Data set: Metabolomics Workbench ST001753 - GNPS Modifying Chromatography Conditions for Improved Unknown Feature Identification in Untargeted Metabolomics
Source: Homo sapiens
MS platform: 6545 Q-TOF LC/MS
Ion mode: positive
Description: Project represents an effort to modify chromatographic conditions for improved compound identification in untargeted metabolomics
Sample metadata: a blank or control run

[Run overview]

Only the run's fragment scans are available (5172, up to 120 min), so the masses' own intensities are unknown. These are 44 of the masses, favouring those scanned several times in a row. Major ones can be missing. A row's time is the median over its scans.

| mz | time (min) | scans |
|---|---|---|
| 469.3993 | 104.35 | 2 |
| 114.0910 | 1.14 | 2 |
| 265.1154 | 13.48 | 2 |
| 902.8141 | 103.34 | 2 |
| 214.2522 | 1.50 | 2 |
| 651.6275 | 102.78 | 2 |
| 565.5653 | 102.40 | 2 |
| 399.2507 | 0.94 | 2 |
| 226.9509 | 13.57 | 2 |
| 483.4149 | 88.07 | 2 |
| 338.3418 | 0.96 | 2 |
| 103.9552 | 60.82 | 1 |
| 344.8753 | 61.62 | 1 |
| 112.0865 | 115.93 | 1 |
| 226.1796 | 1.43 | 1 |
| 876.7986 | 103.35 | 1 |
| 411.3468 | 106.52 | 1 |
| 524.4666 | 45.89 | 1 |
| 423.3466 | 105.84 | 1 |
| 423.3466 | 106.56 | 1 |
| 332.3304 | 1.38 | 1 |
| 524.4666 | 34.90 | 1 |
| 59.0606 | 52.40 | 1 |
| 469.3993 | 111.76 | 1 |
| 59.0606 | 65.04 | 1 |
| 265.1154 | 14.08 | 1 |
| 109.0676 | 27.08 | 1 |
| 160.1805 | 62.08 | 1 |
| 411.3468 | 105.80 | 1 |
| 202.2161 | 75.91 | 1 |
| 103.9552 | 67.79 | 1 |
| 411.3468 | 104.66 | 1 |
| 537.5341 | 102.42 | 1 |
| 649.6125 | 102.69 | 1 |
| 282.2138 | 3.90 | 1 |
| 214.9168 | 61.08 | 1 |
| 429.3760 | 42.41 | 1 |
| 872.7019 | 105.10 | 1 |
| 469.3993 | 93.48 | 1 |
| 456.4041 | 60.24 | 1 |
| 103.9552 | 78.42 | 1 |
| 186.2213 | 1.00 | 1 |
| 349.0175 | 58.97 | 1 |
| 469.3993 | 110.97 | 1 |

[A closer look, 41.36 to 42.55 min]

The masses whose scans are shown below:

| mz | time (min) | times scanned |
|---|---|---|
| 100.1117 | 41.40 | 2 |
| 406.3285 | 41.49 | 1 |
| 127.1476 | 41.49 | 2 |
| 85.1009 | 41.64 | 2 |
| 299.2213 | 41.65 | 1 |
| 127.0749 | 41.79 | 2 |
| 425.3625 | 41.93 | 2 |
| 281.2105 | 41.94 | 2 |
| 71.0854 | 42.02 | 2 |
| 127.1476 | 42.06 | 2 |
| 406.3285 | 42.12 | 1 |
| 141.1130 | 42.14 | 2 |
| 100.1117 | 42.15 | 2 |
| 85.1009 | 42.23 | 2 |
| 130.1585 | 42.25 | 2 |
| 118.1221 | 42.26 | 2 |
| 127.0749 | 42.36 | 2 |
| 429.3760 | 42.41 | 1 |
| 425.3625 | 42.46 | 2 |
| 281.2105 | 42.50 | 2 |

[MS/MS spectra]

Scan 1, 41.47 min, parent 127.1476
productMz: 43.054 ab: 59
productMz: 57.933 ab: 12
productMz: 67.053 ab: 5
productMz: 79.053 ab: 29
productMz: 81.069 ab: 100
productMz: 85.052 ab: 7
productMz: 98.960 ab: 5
Composition C9H19+; not identified further. Much of the strong signal is not assigned to this ion.

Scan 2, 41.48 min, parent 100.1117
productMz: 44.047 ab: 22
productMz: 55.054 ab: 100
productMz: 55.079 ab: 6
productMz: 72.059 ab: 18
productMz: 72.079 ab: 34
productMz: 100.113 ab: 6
Composition C6H14N+; not identified further. This scan alone may not settle the call.
Fragment ions: 55.054 C4H7+ (C2H7N lost)

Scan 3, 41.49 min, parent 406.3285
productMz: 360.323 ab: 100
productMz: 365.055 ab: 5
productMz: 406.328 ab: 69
Losses from the precursor: CH2O2 to 360.323. Formula candidates: C20H44N3O5+ 0.13.

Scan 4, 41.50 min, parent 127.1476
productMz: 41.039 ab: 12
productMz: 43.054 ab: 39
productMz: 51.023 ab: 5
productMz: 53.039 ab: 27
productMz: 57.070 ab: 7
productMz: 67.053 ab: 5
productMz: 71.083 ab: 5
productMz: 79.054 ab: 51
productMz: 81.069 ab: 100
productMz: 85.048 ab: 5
Composition C9H19+; not identified further. Much of the strong signal is not assigned to this ion.

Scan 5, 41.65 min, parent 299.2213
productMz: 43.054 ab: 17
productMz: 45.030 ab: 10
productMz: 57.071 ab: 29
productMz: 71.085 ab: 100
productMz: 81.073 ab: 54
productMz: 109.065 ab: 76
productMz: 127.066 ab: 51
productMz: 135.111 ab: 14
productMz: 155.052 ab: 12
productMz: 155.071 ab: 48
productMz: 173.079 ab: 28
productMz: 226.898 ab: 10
Tentative composition C17H31O4+. This spectrum alone may not be enough to confirm it.
Fragment ions: 43.054 C3H7+; 57.071 C4H9+; 71.085 C5H11+; 109.065 C7H9O+ (C10H22O3 lost); 155.071 C8H11O3+ (C9H20O lost)

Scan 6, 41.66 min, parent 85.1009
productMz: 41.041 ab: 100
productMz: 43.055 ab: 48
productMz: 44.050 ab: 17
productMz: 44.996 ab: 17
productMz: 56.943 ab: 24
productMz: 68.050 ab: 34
Tentative composition C6H13+. Much of the strong signal is not assigned to this ion.

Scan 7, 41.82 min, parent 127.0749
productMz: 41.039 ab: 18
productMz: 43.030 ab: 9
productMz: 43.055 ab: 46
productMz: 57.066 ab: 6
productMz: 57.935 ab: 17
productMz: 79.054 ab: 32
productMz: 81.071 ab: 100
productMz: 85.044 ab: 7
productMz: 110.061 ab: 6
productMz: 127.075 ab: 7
Likely formula C7H10O2 ([M+H]+, ion C7H11O2+).
Fragment ions: 41.039 C3H5+ (C4H6O2 lost); 43.055 C3H7+ (C4H4O2 lost); 79.054 C6H7+ (CH4O2 lost); 81.071 C6H9+ (CH2O2 lost); 127.075 precursor

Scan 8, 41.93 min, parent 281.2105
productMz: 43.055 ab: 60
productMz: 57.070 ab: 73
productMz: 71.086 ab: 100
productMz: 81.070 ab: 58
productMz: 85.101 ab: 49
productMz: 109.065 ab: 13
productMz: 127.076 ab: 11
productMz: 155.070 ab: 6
Composition C17H29O3+; not identified further.
Fragment ions: 43.055 C3H7+; 57.070 C4H9+; 71.086 C5H11+; 81.070 C6H9+; 85.101 C6H13+ (C11H16O3 lost); 109.065 C7H9O+ (C10H20O2 lost); 127.076 C7H11O2+ (C10H18O lost); 155.070 C8H11O3+ (C9H18 lost)

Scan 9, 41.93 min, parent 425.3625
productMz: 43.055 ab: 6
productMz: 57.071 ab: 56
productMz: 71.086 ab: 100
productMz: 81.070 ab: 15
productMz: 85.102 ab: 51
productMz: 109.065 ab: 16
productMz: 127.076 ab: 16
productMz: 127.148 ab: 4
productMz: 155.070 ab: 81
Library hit: DINCH; C26H48O4; [M+H]+; CC(C)CCCCCCOC(=O)C1CCCCC1C(=O)OCCCCCCC(C)C.
Fragment ions: 57.071 C4H9+ (piece *CC(C)C); 71.086 C5H11+ (piece *CCC(C)C); 81.070 C6H9+; 85.102 C6H13+ (piece *CCCC(C)C); 109.065 C7H9O+; 127.076 C7H11O2+; 127.148 C9H19+ (piece *CCCCCCC(C)C); 155.070 C8H11O3+

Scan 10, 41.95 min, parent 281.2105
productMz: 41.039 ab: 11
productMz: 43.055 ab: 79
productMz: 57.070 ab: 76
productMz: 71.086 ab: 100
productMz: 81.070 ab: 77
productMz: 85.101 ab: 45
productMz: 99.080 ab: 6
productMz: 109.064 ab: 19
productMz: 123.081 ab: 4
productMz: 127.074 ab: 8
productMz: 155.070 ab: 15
Composition C17H29O3+; not identified further.
Fragment ions: 41.039 C3H5+; 43.055 C3H7+; 57.070 C4H9+; 71.086 C5H11+; 81.070 C6H9+; 85.101 C6H13+ (C11H16O3 lost); 99.080 C6H11O+ (C11H18O2 lost); 109.064 C7H9O+ (C10H20O2 lost); 123.081 C8H11O+ (C9H18O2 lost); 155.070 C8H11O3+ (C9H18 lost)

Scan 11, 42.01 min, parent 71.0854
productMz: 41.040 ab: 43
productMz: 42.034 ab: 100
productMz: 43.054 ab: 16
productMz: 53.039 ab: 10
Composition C5H11+; not identified further. This scan alone may not settle the call. Much of the strong signal is not assigned to this ion.

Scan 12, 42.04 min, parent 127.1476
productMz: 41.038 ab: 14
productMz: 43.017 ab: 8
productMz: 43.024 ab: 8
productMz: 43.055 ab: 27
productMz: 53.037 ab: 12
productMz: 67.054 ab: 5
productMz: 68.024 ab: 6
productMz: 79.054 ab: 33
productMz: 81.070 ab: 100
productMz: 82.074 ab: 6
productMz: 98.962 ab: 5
Tentative composition C9H19+. This spectrum alone may not be enough to confirm it. Much of the strong signal is not assigned to this ion.

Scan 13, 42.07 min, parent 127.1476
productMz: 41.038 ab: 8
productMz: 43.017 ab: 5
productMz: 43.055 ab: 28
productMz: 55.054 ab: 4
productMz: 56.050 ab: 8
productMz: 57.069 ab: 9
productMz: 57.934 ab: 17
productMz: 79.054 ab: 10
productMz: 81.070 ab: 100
Composition C9H19+; not identified further. Much of the strong signal is not assigned to this ion.

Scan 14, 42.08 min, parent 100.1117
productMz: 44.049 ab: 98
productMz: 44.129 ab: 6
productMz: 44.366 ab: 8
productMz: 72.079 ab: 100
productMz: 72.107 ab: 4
Composition C6H14N+; not identified further. This scan alone may not settle the call. Much of the strong signal is not assigned to this ion.

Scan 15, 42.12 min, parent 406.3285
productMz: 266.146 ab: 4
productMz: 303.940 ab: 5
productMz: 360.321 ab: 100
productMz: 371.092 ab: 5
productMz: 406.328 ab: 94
Formula candidates: C20H44N3O5+ 0.19.

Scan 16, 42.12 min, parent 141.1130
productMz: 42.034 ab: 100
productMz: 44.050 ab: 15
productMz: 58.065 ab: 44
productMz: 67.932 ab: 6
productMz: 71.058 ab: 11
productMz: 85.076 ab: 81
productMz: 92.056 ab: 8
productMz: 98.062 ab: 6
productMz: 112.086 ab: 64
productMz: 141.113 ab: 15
C6H12N4, seen as [M+H]+. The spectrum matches Methenamine, C1N2CN3CN1CN(C2)C3 (MSI level 2). (Organoheterocyclic compounds / Triazinanes).
Fragment ions: 42.034 C2H4N+ (C4H9N3 lost); 44.050 C2H6N+ (C4H7N3 lost); 58.065 C3H8N+ (C3H5N3 lost); 85.076 C4H9N2+ (C2H4N2 lost); 112.086 C5H10N3+ (CH3N lost); 141.113 precursor

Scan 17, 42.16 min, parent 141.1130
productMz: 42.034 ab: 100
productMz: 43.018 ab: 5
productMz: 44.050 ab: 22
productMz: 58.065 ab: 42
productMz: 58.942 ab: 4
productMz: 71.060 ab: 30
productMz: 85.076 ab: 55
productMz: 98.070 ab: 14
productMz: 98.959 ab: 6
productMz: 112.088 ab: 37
[M+H]+ of Methenamine (C6H12N4); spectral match. C1N2CN3CN1CN(C2)C3. Belongs to Organoheterocyclic compounds > Triazinanes.
Fragment ions: 42.034 C2H4N+ (C4H9N3 lost); 44.050 C2H6N+ (C4H7N3 lost); 58.065 C3H8N+ (C3H5N3 lost); 71.060 C3H7N2+ (C3H6N2 lost); 85.076 C4H9N2+ (C2H4N2 lost); 98.070 C4H8N3+ (C2H5N lost); 112.088 C5H10N3+ (CH3N lost)

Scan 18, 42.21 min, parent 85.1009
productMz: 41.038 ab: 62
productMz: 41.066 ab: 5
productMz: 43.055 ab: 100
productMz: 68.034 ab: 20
Composition C6H13+; not identified further.
Fragment ions: 41.038 C3H5+ (C3H8 lost); 43.055 C3H7+ (C3H6 lost)

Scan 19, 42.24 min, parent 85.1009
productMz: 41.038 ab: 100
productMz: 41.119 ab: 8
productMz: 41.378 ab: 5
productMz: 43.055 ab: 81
Composition C6H13+; not identified further.
Fragment ions: 41.038 C3H5+ (C3H8 lost); 43.055 C3H7+ (C3H6 lost)

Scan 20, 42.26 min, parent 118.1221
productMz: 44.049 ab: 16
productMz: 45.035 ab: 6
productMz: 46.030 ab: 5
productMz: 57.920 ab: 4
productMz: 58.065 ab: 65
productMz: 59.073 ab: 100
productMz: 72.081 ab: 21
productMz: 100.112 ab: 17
[M+H]+ of C6H15NO, probably N,N-Diethylethanolamine, CCN(CC)CCO. Likely class: Organonitrogen compounds.
Structure candidates for C6H15NO [M+H]+, most likely first: N,N-Diethylethanolamine, CCN(CC)CCO: 0.80; something else: 0.20
Fragment ions: 44.049 C2H6N+ (C4H10O lost); 45.035 C2H5O+ (C4H11N lost); 46.030 CH4NO+ (C5H12 lost); 58.065 C3H8N+ (C3H8O lost); 72.081 C4H10N+ (C2H6O lost); 100.112 C6H14N+ (H2O lost)

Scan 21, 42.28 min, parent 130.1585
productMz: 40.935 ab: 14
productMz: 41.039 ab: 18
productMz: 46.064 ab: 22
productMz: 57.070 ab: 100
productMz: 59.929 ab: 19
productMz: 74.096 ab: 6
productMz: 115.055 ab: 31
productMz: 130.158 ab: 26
Composition C8H20N+; not identified further. Likely class: Organonitrogen compounds.
Fragment ions: 41.039 C3H5+; 46.064 C2H8N+ (C6H12 lost); 57.070 C4H9+ (C4H11N lost); 74.096 C4H12N+ (C4H8 lost); 130.158 precursor

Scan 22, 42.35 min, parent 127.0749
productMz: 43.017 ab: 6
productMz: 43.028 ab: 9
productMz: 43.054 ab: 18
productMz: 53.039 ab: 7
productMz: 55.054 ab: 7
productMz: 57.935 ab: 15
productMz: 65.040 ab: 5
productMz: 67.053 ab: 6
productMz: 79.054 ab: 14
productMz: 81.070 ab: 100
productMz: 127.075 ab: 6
Likely formula C7H10O2 ([M+H]+, ion C7H11O2+).
Fragment ions: 43.017 C2H3O+ (C5H8O lost); 43.054 C3H7+ (C4H4O2 lost); 53.039 C4H5+ (C3H6O2 lost); 55.054 C4H7+ (C3H4O2 lost); 65.040 C5H5+ (C2H6O2 lost); 67.053 C5H7+ (C2H4O2 lost); 79.054 C6H7+ (CH4O2 lost); 81.070 C6H9+ (CH2O2 lost); 127.075 precursor

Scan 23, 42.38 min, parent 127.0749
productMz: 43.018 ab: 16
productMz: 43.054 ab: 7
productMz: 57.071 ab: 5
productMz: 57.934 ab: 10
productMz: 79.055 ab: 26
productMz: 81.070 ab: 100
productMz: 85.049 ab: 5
Composition C7H11O2+; not identified further.
Fragment ions: 43.018 C2H3O+ (C5H8O lost); 43.054 C3H7+ (C4H4O2 lost); 57.071 C4H9+ (C3H2O2 lost); 79.055 C6H7+ (CH4O2 lost); 81.070 C6H9+ (CH2O2 lost)

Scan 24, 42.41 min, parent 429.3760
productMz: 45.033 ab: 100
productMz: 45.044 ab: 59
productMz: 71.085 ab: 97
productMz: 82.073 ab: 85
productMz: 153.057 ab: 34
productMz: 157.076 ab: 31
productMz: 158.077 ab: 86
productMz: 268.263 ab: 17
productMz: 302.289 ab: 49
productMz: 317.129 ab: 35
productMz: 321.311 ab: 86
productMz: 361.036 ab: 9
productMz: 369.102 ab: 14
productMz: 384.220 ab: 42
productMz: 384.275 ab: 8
Low-mass fragments fit 157.076 C10H9N2+, 71.085 C5H11+, 45.033 C2H5O+.

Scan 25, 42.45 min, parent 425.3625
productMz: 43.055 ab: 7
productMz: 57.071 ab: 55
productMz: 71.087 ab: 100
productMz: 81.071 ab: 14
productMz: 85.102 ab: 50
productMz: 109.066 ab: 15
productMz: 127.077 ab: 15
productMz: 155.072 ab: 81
Tentative composition C26H49O4+. This spectrum alone may not be enough to confirm it.

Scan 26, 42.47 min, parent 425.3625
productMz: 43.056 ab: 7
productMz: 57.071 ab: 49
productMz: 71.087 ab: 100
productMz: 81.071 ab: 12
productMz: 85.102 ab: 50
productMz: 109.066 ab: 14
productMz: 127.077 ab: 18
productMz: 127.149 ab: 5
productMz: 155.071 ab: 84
Tentative composition C26H49O4+. This spectrum alone may not be enough to confirm it.

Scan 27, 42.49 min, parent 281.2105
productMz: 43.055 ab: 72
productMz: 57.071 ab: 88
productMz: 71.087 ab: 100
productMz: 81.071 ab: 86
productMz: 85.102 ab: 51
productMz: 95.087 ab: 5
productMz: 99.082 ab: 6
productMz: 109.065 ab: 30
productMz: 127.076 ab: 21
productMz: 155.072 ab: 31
Composition C17H29O3+; not identified further.
Fragment ions: 43.055 C3H7+; 57.071 C4H9+; 71.087 C5H11+; 81.071 C6H9+; 85.102 C6H13+ (C11H16O3 lost); 109.065 C7H9O+ (C10H20O2 lost); 127.076 C7H11O2+ (C10H18O lost)

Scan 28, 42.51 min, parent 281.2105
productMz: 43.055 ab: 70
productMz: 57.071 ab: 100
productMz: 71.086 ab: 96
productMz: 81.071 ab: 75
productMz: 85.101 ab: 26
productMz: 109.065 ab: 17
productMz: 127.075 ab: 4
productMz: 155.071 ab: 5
Composition C17H29O3+; not identified further.
Fragment ions: 43.055 C3H7+; 57.071 C4H9+; 71.086 C5H11+; 81.071 C6H9+; 85.101 C6H13+ (C11H16O3 lost); 109.065 C7H9O+ (C10H20O2 lost); 127.075 C7H11O2+ (C10H18O lost); 155.071 C8H11O3+ (C9H18 lost)

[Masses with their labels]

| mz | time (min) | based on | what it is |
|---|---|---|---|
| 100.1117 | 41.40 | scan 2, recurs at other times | probably C6H14N+ (perhaps background, or a peak's tail) |
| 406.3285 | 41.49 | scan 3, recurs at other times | unknown (perhaps background, or a peak's tail) |
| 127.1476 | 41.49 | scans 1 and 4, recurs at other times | probably C9H19+ (the spectrum may be mixed) (perhaps background, or a peak's tail) |
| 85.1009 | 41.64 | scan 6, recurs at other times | tentatively C6H13+ (the spectrum may be mixed) (perhaps background, or a peak's tail) |
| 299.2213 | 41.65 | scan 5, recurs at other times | tentatively C17H31O4+ (perhaps background, or a peak's tail) |
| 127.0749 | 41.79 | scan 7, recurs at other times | probably C7H10O2 [M+H]+ (perhaps background, or a peak's tail) |
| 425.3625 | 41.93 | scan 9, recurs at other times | putatively DINCH, C26H48O4 [M+H]+, usually a lab contaminant (perhaps background, or a peak's tail) |
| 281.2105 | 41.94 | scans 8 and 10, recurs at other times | C17H29O3+ (perhaps background, or a peak's tail) |
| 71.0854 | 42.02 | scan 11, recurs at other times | probably C5H11+ (the spectrum may be mixed) (perhaps background, or a peak's tail) |
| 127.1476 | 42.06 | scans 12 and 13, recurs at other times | tentatively C9H19+ (the spectrum may be mixed) (perhaps background, or a peak's tail) |
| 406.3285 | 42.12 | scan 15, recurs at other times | unknown (perhaps background, or a peak's tail) |
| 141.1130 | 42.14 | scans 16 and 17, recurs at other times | putatively Methenamine, C6H12N4 [M+H]+, usually a lab contaminant (perhaps background, or a peak's tail) |
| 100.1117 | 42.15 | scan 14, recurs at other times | probably C6H14N+ (the spectrum may be mixed) (perhaps background, or a peak's tail) |
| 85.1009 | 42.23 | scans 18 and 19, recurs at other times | C6H13+ (perhaps background, or a peak's tail) |
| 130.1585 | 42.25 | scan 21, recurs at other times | C8H20N+ (perhaps background, or a peak's tail) |
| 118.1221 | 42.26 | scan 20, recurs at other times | likely N,N-Diethylethanolamine, C6H15NO [M+H]+, usually a lab contaminant (perhaps background, or a peak's tail) |
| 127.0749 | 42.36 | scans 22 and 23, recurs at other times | probably C7H10O2 [M+H]+ (perhaps background, or a peak's tail) |
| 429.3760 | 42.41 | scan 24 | unknown |
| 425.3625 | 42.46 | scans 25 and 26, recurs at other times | tentatively C26H49O4+ (perhaps background, or a peak's tail) |
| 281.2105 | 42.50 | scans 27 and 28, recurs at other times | C17H29O3+ (perhaps background, or a peak's tail) |